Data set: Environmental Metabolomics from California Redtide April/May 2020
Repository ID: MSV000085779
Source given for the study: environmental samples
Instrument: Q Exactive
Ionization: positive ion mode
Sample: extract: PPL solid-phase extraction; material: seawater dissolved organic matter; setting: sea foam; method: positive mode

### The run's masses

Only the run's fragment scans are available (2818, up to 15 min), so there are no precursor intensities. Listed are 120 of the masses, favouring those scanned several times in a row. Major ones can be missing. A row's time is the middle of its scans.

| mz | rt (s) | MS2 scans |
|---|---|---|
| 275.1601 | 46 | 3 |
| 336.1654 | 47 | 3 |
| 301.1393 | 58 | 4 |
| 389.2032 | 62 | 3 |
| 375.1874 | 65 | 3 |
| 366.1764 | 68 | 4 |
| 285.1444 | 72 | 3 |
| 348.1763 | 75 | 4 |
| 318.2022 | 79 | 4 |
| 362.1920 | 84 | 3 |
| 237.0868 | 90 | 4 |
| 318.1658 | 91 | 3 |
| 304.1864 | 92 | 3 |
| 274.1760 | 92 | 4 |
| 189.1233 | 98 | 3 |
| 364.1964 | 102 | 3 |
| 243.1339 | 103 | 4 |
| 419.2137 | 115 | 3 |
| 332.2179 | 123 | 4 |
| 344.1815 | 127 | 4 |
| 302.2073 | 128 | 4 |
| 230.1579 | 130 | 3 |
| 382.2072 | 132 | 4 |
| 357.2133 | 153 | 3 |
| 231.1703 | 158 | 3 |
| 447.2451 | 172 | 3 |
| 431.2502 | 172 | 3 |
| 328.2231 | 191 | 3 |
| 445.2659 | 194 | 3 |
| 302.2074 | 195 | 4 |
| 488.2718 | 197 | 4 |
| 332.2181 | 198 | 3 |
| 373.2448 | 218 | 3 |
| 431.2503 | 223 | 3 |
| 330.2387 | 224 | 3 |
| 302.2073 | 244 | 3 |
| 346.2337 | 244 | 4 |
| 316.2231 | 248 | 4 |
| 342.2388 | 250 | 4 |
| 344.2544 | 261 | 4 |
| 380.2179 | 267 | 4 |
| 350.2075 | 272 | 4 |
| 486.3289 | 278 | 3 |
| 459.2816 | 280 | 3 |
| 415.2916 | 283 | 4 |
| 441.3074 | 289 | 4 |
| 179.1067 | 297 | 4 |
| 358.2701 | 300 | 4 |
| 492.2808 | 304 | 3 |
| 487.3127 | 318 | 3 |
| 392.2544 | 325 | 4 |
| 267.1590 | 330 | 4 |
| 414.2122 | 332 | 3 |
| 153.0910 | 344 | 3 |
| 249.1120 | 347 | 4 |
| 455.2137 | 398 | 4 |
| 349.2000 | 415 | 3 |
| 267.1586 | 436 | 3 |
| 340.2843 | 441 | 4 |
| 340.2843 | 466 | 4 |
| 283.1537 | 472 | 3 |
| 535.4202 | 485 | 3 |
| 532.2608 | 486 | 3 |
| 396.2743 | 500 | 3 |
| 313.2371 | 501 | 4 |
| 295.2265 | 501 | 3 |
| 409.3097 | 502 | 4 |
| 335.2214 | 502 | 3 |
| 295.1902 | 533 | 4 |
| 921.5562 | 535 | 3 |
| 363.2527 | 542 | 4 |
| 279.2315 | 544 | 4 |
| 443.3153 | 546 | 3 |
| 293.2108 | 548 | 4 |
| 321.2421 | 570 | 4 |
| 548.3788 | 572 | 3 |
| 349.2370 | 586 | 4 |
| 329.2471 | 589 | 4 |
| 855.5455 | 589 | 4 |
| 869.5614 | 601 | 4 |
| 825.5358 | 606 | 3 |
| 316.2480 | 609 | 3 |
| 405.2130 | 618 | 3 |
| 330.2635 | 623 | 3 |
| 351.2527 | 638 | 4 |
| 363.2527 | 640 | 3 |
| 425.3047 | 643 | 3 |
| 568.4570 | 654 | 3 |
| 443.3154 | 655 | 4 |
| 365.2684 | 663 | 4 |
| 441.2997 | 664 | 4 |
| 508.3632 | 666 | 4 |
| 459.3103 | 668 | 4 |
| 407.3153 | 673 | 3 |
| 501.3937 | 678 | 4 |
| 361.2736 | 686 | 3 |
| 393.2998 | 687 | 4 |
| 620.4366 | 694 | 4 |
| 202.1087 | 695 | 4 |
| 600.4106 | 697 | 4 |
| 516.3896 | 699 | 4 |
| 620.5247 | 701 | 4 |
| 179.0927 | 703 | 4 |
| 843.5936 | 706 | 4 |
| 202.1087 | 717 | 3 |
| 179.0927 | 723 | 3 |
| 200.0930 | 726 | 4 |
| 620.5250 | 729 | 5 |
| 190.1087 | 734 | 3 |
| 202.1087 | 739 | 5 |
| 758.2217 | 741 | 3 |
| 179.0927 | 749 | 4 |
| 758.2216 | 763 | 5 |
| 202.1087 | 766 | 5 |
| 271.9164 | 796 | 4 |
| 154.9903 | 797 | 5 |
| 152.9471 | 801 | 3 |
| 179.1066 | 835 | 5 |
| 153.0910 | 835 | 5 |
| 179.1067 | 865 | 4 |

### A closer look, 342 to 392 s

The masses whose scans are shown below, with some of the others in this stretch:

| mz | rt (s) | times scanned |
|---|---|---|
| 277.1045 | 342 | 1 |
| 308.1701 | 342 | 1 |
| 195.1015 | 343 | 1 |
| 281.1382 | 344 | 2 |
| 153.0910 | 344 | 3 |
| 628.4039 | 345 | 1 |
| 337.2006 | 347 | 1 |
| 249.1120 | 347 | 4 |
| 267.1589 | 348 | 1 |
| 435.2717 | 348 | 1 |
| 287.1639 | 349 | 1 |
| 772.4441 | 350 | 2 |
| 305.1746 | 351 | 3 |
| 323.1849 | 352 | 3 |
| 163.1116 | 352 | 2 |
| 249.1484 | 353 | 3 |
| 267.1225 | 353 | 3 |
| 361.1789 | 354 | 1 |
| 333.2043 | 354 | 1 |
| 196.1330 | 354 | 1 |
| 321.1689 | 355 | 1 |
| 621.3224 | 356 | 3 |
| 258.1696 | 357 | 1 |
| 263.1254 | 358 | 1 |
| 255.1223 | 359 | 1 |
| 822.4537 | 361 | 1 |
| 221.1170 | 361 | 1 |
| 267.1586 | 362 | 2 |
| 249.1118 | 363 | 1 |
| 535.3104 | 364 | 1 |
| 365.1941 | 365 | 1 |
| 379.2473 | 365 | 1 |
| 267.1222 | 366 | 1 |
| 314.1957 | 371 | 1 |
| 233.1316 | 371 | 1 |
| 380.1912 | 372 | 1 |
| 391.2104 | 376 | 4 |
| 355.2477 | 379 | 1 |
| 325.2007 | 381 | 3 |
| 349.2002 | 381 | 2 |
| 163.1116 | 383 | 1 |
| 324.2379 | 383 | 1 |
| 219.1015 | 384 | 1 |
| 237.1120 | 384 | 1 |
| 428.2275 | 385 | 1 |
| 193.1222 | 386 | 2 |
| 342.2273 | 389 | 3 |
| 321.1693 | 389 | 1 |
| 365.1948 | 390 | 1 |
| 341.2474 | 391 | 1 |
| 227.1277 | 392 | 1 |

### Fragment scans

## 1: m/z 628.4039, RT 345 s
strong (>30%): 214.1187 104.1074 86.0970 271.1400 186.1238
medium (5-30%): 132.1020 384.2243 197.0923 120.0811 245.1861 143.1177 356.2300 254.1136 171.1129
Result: Fragments with one fitting formula: 171.1129 C8H15N2O2+, 143.1177 C7H15N2O+, 132.1020 C6H14NO2+, 120.0811 C8H10N+, 104.1074 C5H14NO+, 86.0970 C5H12N+. Commonly read as 104.1074 (choline), 86.0970 (leucine or isoleucine immonium), though other structures fit. No formula scored well. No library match.

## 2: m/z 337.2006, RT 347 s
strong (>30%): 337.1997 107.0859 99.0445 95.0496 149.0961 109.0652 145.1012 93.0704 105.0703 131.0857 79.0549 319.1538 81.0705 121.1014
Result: Level 4: C19H29O5+.
Annotated peaks:
79.0549 C6H7+
81.0705 C6H9+
93.0704 C7H9+
95.0496 C6H7O+
99.0445 C5H7O2+
105.0703 C8H9+
107.0859 C8H11+
109.0652 C7H9O+
149.0961 C10H13O+
337.1997 precursor

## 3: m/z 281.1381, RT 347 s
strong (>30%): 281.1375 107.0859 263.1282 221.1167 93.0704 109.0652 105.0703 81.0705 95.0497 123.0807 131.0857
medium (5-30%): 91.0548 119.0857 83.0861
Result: Ion C15H21O5+, likely [M+H]+ of C15H20O5; structure open.
Annotated peaks:
81.0705 C6H9+
83.0861 C6H11+
91.0548 C7H7+
93.0704 C7H9+
95.0497 C6H7O+
105.0703 C8H9+
107.0859 C8H11+
109.0652 C7H9O+
119.0857 C9H11+
221.1167 C13H17O3+ loss of C2H4O2
263.1282 C15H19O4+ loss of H2O
281.1375 precursor

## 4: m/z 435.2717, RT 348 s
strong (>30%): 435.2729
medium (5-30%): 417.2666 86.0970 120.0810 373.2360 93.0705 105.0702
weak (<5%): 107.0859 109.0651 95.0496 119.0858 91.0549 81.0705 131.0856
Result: Fragments with one fitting formula: 120.0810 C8H10N+, 119.0858 C9H11+, 109.0651 C7H9O+, 107.0859 C8H11+, 105.0702 C8H9+, 95.0496 C6H7O+, 93.0705 C7H9+, 91.0549 C7H7+, 86.0970 C5H12N+, 81.0705 C6H9+. Commonly read as 120.0810 (phenylalanine immonium), 91.0549 (benzyl or tropylium), 86.0970 (leucine or isoleucine immonium), though other structures fit. No formula scored well. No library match.

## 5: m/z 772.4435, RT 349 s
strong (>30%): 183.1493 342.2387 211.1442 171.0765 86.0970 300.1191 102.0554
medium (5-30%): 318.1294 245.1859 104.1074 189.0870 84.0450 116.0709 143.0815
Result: Fragments with one fitting formula: 171.0765 C7H11N2O3+, 143.0815 C6H11N2O2+, 116.0709 C5H10NO2+, 104.1074 C5H14NO+, 102.0554 C4H8NO2+, 86.0970 C5H12N+, 84.0450 C4H6NO+. Commonly read as 104.1074 (choline), 86.0970 (leucine or isoleucine immonium), though other structures fit. No formula scored well. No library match.

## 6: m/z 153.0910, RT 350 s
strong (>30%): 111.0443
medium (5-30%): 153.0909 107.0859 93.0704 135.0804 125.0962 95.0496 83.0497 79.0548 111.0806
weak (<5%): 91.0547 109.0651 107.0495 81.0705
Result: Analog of 2-Methyl-5-(prop-1-en-2-yl)cyclohex-3-enone (C=C(C)C1C=CC(C)C(=O)C1); mass difference +1.9793, +O -CH2. Formula C9H12O2, [M+H]+. The formula is firmer than the structure.
Annotated peaks:
81.0705 C6H9+ loss of C3H4O2
83.0497 C5H7O+ loss of C4H6O
91.0547 C7H7+ loss of C2H6O2
93.0704 C7H9+ loss of C2H4O2
95.0496 C6H7O+ loss of C3H6O
107.0495 C7H7O+ loss of C2H6O
107.0859 C8H11+ loss of CH2O2
109.0651 C7H9O+ loss of C2H4O
111.0443 C6H7O2+ loss of C3H6
111.0806 C7H11O+ loss of C2H2O
125.0962 C8H13O+ loss of CO
135.0804 C9H11O+ loss of H2O
153.0909 precursor

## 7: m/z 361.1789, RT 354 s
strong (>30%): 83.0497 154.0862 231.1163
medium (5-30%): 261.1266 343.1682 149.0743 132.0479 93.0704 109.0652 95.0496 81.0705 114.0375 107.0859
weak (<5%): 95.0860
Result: Tentatively CC(C)=CC(=O)SCCNC(=O)CCNC(=O)C(O)C(C)(C)CO or a related isomer (C16H28N2O5S, [M+H]+).
Chance of each structure for C16H28N2O5S [M+H]+:
CC(C)=CC(=O)SCCNC(=O)CCNC(=O)C(O)C(C)(C)CO 0.10
not listed 0.90
Annotated peaks:
81.0705 C6H9+
83.0497 C5H7O+
93.0704 C7H9+
95.0496 C6H7O+
95.0860 C7H11+
107.0859 C8H11+
109.0652 C7H9O+
114.0375 C5H8NS+
132.0479 C5H10NOS+
149.0743 C5H13N2OS+
154.0862 C8H12NO2+
231.1163 C10H19N2O2S+
261.1266 C11H21N2O3S+
343.1682 C16H27N2O4S+ loss of H2O

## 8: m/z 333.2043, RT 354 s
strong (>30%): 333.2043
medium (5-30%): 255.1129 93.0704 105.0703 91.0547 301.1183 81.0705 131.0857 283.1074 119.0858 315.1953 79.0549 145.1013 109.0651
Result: Losses from the precursor: H2O to 315.1953. Fragments with one fitting formula: 119.0858 C9H11+, 109.0651 C7H9O+, 105.0703 C8H9+, 93.0704 C7H9+, 91.0547 C7H7+, 81.0705 C6H9+. Commonly read as 91.0547 (benzyl or tropylium), though other structures fit. No formula scored well. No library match.

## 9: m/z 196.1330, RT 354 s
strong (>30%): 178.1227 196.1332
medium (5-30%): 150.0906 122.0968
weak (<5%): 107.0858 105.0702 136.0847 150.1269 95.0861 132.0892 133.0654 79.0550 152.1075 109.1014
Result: The ion is C11H18NO2+.
Annotated peaks:
105.0702 C8H9+ loss of C3H9NO2
107.0858 C8H11+ loss of C3H7NO2
122.0968 C8H12N+ loss of C3H6O2
150.0906 C9H12NO+ loss of C2H6O
178.1227 C11H16NO+ loss of H2O
196.1332 precursor

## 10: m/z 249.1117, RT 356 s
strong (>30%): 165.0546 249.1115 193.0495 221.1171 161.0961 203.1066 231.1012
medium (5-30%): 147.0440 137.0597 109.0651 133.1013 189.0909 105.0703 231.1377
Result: The ion is C14H17O4+.
Annotated peaks:
105.0703 C8H9+
109.0651 C7H9O+
137.0597 C8H9O2+
147.0440 C9H7O2+
161.0961 C11H13O+ loss of C3H4O3
165.0546 C9H9O3+ loss of C5H8O
189.0909 C12H13O2+ loss of C2H4O2
193.0495 C10H9O4+ loss of C4H8
203.1066 C13H15O2+ loss of CH2O2
221.1171 C13H17O3+ loss of CO
231.1012 C14H15O3+ loss of H2O
249.1115 precursor

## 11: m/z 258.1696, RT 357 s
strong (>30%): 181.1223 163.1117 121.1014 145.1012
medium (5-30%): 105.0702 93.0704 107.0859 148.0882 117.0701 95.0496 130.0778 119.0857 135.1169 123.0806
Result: Ion C13H24NO4+, likely [M+NH4]+ of C13H20O4; structure open.
Annotated peaks:
93.0704 C7H9+
95.0496 C6H7O+
105.0702 C8H9+
107.0859 C8H11+
117.0701 C9H9+
119.0857 C9H11+
130.0778 C10H10+•
135.1169 C10H15+
148.0882 C10H12O+•
163.1117 C11H15O+
181.1223 C11H17O2+ loss of C2H7NO2

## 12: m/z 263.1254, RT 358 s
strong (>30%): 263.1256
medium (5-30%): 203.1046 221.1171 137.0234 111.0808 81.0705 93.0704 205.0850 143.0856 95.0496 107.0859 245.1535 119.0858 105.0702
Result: Comes out with scan 11, and together they fit one molecule, C13H20O4, as [M+NH4]+ there and [M+Na]+ here. Going by this scan only: Losses from the precursor: C2H4O2 to 203.1046. Fragments with one fitting formula: 119.0858 C9H11+, 111.0808 C7H11O+, 107.0859 C8H11+, 105.0702 C8H9+, 95.0496 C6H7O+, 93.0704 C7H9+, 81.0705 C6H9+. Formula candidates: C13H20NaO4+, score 0.23. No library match.

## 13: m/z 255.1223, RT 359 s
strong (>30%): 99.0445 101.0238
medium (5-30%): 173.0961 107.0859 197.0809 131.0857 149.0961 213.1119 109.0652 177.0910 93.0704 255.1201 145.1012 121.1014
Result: Ion C13H19O5+, likely [M+H]+ of C13H18O5; structure open.
Annotated peaks:
93.0704 C7H9+
99.0445 C5H7O2+
101.0238 C4H5O3+
107.0859 C8H11+
109.0652 C7H9O+
149.0961 C10H13O+
173.0961 C12H13O+
177.0910 C11H13O2+ loss of C2H6O3
197.0809 C10H13O4+ loss of C3H6O
213.1119 C11H17O4+ loss of C2H2O
255.1201 precursor

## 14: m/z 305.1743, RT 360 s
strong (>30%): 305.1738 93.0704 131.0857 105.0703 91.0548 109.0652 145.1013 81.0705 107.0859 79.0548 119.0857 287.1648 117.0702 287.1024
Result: Level 3: related to the [M+H]+ ion of 4-Androsten-11beta-ol-3,17-dione, CC12CC(O)C3C(CCC4=CC(=O)CCC43C)C1CCC2=O, with +O -CH2 (+1.9793 Da). Ion C18H25O4+, neutral C18H24O4. The link is tentative.
Annotated peaks:
79.0548 C6H7+
81.0705 C6H9+
91.0548 C7H7+
93.0704 C7H9+
105.0703 C8H9+
107.0859 C8H11+
109.0652 C7H9O+
117.0702 C9H9+
119.0857 C9H11+
305.1738 precursor

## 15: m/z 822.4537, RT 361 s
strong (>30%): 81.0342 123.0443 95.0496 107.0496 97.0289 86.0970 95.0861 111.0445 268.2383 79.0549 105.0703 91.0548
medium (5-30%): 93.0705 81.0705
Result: Fragments with one fitting formula: 123.0443 C7H7O2+, 111.0445 C6H7O2+, 107.0496 C7H7O+, 105.0703 C8H9+, 97.0289 C5H5O2+, 95.0861 C7H11+, 95.0496 C6H7O+, 93.0705 C7H9+, 91.0548 C7H7+, 86.0970 C5H12N+, 81.0705 C6H9+, 79.0549 C6H7+. Commonly read as 91.0548 (benzyl or tropylium), 86.0970 (leucine or isoleucine immonium), though other structures fit. No formula scored well. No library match.

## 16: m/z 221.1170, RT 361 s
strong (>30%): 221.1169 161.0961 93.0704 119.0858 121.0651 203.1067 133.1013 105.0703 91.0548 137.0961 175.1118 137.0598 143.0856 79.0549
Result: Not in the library, but it fragments like Eremofortin B (C=C(C)C1CC2(C)C(=CC1=O)C1OC1C(O)C2C) offset by -28.0313 = -C2H4. That gives C13H16O3 ([M+H]+). The formula is firmer than the structure.
Annotated peaks:
79.0549 C6H7+
91.0548 C7H7+
93.0704 C7H9+
105.0703 C8H9+
119.0858 C9H11+
121.0651 C8H9O+
137.0598 C8H9O2+ loss of C5H8O
137.0961 C9H13O+ loss of C4H4O2
143.0856 C11H11+ loss of C2H6O3
161.0961 C11H13O+ loss of C2H4O2
175.1118 C12H15O+ loss of CH2O2
221.1169 precursor

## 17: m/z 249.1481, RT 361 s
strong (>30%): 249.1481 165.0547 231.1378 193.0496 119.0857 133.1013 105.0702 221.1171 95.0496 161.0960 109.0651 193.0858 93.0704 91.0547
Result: Ion C15H21O3+, likely [M+H]+ of C15H20O3; structure open.
Chance of each structure for C15H20O3 [M+H]+:
Atractylenolide III, C=C1CCCC2(C)CC3(O)OC(=O)C(C)=C3CC12 0.14
Tamaulipin A, C=C1C(=O)OC2C=C(C)CC(O)C=C(C)CCC12 0.04
parthenolide, C=C1C(=O)OC2C1CCC(C)=CCCC1(C)OC21 0.04
artemorin, C=C1CCC2C(=C)C(=O)OC2C=C(C)CCC1O 0.03
not listed 0.75
Annotated peaks:
91.0547 C7H7+
93.0704 C7H9+
95.0496 C6H7O+
105.0702 C8H9+
109.0651 C7H9O+
119.0857 C9H11+
161.0960 C11H13O+ loss of C4H8O2
165.0547 C9H9O3+ loss of C6H12
193.0858 C11H13O3+ loss of C4H8
221.1171 C13H17O3+ loss of C2H4
231.1378 C15H19O2+ loss of H2O
249.1481 precursor

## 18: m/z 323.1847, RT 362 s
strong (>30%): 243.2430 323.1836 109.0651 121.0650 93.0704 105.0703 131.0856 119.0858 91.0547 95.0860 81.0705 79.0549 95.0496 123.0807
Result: Fragments with one fitting formula: 121.0650 C8H9O+, 119.0858 C9H11+, 109.0651 C7H9O+, 105.0703 C8H9+, 95.0860 C7H11+, 95.0496 C6H7O+, 93.0704 C7H9+, 91.0547 C7H7+, 81.0705 C6H9+, 79.0549 C6H7+. Commonly read as 91.0547 (benzyl or tropylium), though other structures fit. No formula scored well. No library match.

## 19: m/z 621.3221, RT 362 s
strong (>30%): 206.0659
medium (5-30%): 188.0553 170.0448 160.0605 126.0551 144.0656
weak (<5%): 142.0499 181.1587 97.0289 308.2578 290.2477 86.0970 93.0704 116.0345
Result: Fragments with one fitting formula: 160.0605 C6H10NO4+, 144.0656 C6H10NO3+, 126.0551 C6H8NO2+. No formula scored well. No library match.

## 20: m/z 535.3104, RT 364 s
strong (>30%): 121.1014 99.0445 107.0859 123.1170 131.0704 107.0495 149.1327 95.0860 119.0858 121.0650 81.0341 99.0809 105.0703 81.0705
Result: Fragments with one fitting formula: 149.1327 C11H17+, 131.0704 C6H11O3+, 123.1170 C9H15+, 121.0650 C8H9O+, 119.0858 C9H11+, 107.0859 C8H11+, 107.0495 C7H7O+, 105.0703 C8H9+, 99.0809 C6H11O+, 99.0445 C5H7O2+, 95.0860 C7H11+, 81.0705 C6H9+, 81.0341 C5H5O+. No formula scored well. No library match.

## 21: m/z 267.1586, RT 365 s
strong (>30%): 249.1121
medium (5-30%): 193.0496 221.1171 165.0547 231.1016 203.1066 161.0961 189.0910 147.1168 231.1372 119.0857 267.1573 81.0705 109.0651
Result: The ion is C15H23O4+. Some main peaks are unassigned, so the spectrum may be mixed.

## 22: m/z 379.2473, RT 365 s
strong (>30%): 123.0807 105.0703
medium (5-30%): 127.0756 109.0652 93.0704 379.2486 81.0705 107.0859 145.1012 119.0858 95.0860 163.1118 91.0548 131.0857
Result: Fragments with one fitting formula: 163.1118 C11H15O+, 127.0756 C7H11O2+, 119.0858 C9H11+, 109.0652 C7H9O+, 107.0859 C8H11+, 105.0703 C8H9+, 95.0860 C7H11+, 93.0704 C7H9+, 91.0548 C7H7+, 81.0705 C6H9+. Commonly read as 91.0548 (benzyl or tropylium), though other structures fit. No formula scored well. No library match.

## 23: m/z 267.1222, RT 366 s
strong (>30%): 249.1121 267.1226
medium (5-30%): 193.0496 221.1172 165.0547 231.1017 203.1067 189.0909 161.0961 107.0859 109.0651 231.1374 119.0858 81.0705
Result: Ion C14H19O5+, likely [M+H]+ of C14H18O5; structure open.
Annotated peaks:
81.0705 C6H9+
107.0859 C8H11+
109.0651 C7H9O+
119.0858 C9H11+
161.0961 C11H13O+
165.0547 C9H9O3+
189.0909 C12H13O2+ loss of C2H6O3
193.0496 C10H9O4+ loss of C4H10O
203.1067 C13H15O2+ loss of CH2O2 + H2O
221.1172 C13H17O3+ loss of CH2O2
231.1017 C14H15O3+ loss of 2 H2O
249.1121 C14H17O4+ loss of H2O
267.1226 precursor

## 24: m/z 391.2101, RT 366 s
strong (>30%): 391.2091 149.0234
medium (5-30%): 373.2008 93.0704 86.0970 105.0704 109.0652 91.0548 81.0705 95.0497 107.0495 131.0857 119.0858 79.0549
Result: Losses from the precursor: H2O to 373.2008. Fragments with one fitting formula: 119.0858 C9H11+, 109.0652 C7H9O+, 107.0495 C7H7O+, 105.0704 C8H9+, 95.0497 C6H7O+, 93.0704 C7H9+, 91.0548 C7H7+, 86.0970 C5H12N+, 81.0705 C6H9+. Commonly read as 91.0548 (benzyl or tropylium), 86.0970 (leucine or isoleucine immonium), though other structures fit. No formula scored well. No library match.

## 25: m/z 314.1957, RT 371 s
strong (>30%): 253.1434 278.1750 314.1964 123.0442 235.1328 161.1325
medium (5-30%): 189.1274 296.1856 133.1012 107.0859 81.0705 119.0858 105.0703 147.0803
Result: Tentative composition C16H28NO5+.
Annotated peaks:
81.0705 C6H9+
105.0703 C8H9+
107.0859 C8H11+
119.0858 C9H11+
123.0442 C7H7O2+
147.0803 C10H11O+
161.1325 C12H17+
189.1274 C13H17O+
235.1328 C14H19O3+
253.1434 C14H21O4+ loss of C2H7NO
278.1750 C16H24NO3+ loss of 2 H2O
296.1856 C16H26NO4+ loss of H2O
314.1964 precursor

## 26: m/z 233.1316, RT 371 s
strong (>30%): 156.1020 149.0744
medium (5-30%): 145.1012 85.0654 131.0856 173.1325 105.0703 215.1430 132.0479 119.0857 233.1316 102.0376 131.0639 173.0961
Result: Tentative composition C18H17+. This spectrum alone may not be enough to confirm it.

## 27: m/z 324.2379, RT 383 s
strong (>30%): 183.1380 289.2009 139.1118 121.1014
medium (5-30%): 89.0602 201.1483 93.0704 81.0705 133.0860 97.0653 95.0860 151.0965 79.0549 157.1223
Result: Ion C15H34NO6+, likely [M+NH4]+ of C15H30O6; structure open. Likely class: Fatty Acyls.
Chance of each structure for C15H30O6 [M+NH4]+:
O=C(CCCCCCCCO)OCCOCCOCCO (in silico) 0.07
O=C(O)CCCCCCCCOCCOCCOCCO (in silico) 0.03
not listed 0.90
Annotated peaks:
79.0549 C6H7+
81.0705 C6H9+
89.0602 C4H9O2+
93.0704 C7H9+
95.0860 C7H11+
97.0653 C6H9O+
139.1118 C9H15O+
151.0965 C6H15O4+
157.1223 C9H17O2+
289.2009 C15H29O5+ loss of H2O + NH3

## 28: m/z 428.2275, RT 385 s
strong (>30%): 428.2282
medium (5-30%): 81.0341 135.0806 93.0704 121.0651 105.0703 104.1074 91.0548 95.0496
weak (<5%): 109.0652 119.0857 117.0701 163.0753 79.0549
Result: Tentative composition C21H34NO8+. This spectrum alone may not be enough to confirm it.
Annotated peaks:
79.0549 C6H7+
81.0341 C5H5O+
91.0548 C7H7+
93.0704 C7H9+
95.0496 C6H7O+
105.0703 C8H9+
109.0652 C7H9O+
117.0701 C9H9+
119.0857 C9H11+
121.0651 C8H9O+
135.0806 C9H11O+
163.0753 C10H11O2+
428.2282 precursor

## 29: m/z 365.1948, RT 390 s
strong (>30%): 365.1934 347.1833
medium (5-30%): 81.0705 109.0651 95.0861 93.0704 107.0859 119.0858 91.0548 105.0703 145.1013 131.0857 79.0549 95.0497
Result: Fragments with one fitting formula: 119.0858 C9H11+, 109.0651 C7H9O+, 107.0859 C8H11+, 105.0703 C8H9+, 95.0861 C7H11+, 95.0497 C6H7O+, 93.0704 C7H9+, 91.0548 C7H7+, 81.0705 C6H9+, 79.0549 C6H7+. Commonly read as 91.0548 (benzyl or tropylium), though other structures fit. No formula scored well. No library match.

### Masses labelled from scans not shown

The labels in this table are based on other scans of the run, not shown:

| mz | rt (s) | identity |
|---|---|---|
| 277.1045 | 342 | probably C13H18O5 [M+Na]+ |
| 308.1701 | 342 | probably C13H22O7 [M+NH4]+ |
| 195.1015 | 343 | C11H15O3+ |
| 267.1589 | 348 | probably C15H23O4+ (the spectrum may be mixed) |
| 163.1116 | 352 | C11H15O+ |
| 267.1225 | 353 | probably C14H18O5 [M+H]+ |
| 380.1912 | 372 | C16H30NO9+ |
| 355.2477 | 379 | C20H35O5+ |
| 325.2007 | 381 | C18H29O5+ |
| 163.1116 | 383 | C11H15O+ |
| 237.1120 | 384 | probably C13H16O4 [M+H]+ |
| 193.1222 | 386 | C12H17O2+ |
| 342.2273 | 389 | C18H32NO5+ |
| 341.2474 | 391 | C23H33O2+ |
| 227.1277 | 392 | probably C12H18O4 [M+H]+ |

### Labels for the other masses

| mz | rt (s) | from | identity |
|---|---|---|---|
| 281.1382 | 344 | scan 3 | probably C15H20O5 [M+H]+ |
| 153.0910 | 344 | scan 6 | probably C9H12O2 [M+H]+ |
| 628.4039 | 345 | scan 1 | unassigned |
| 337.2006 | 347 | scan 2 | C19H29O5+ |
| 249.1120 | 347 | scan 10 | C14H17O4+ |
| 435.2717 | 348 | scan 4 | unassigned |
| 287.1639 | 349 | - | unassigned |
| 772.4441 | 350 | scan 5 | unassigned |
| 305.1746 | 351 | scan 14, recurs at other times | probably C18H24O4 [M+H]+ (perhaps background, or a peak's tail) |
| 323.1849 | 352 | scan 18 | unassigned |
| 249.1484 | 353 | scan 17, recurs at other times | probably C15H20O3 [M+H]+ (perhaps background, or a peak's tail) |
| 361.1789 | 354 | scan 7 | tentatively CC(C)=CC(=O)SCCNC(=O)CCNC(=O)C(O)C(C)(C)CO or an isomer, C16H28N2O5S [M+H]+ |
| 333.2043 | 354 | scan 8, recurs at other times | unassigned (perhaps background, or a peak's tail) |
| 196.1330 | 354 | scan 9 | C11H18NO2+ |
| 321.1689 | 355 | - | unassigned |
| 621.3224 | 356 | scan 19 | unassigned |
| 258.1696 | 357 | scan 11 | probably C13H20O4 [M+NH4]+ |
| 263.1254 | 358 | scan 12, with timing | probably [M+Na]+ of the molecule that gives 258.1696 (C13H20O4) |
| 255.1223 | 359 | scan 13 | probably C13H18O5 [M+H]+ |
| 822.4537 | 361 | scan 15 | unassigned |
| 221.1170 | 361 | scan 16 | probably C13H16O3 [M+H]+ |
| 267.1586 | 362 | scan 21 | probably C15H23O4+ (the spectrum may be mixed) |
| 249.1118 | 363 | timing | probably [M+H-H2O]+ of the molecule that gives 267.1222 (C14H18O5) |
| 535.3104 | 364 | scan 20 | unassigned |
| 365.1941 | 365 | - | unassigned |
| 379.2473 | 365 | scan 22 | unassigned |
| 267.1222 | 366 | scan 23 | probably C14H18O5 [M+H]+ |
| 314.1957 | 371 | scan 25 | tentatively C16H28NO5+ |
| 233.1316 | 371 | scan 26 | tentatively C18H17+ |
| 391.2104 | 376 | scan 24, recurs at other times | unassigned (perhaps background, or a peak's tail) |
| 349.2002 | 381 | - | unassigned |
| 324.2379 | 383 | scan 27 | probably C15H30O6 [M+NH4]+, in a PEG-type series, so probably a contaminant |
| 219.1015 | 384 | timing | probably [M+H-H2O]+ of the molecule that gives 237.1120 (C13H16O4) |
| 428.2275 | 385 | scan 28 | tentatively C21H34NO8+ |
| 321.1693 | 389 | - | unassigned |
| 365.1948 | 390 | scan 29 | unassigned |

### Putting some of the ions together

- At 357 s, 2 masses probably come from one molecule, C13H20O4: 258.1696 [M+NH4]+ and 263.1254 [M+Na]+.
- At 366 s, 2 masses probably come from one molecule, C14H18O5: 267.1222 [M+H]+ and 249.1118 [M+H-H2O]+.
- At 384 s, 2 masses probably come from one molecule, C13H16O4: 237.1120 [M+H]+ and 219.1015 [M+H-H2O]+.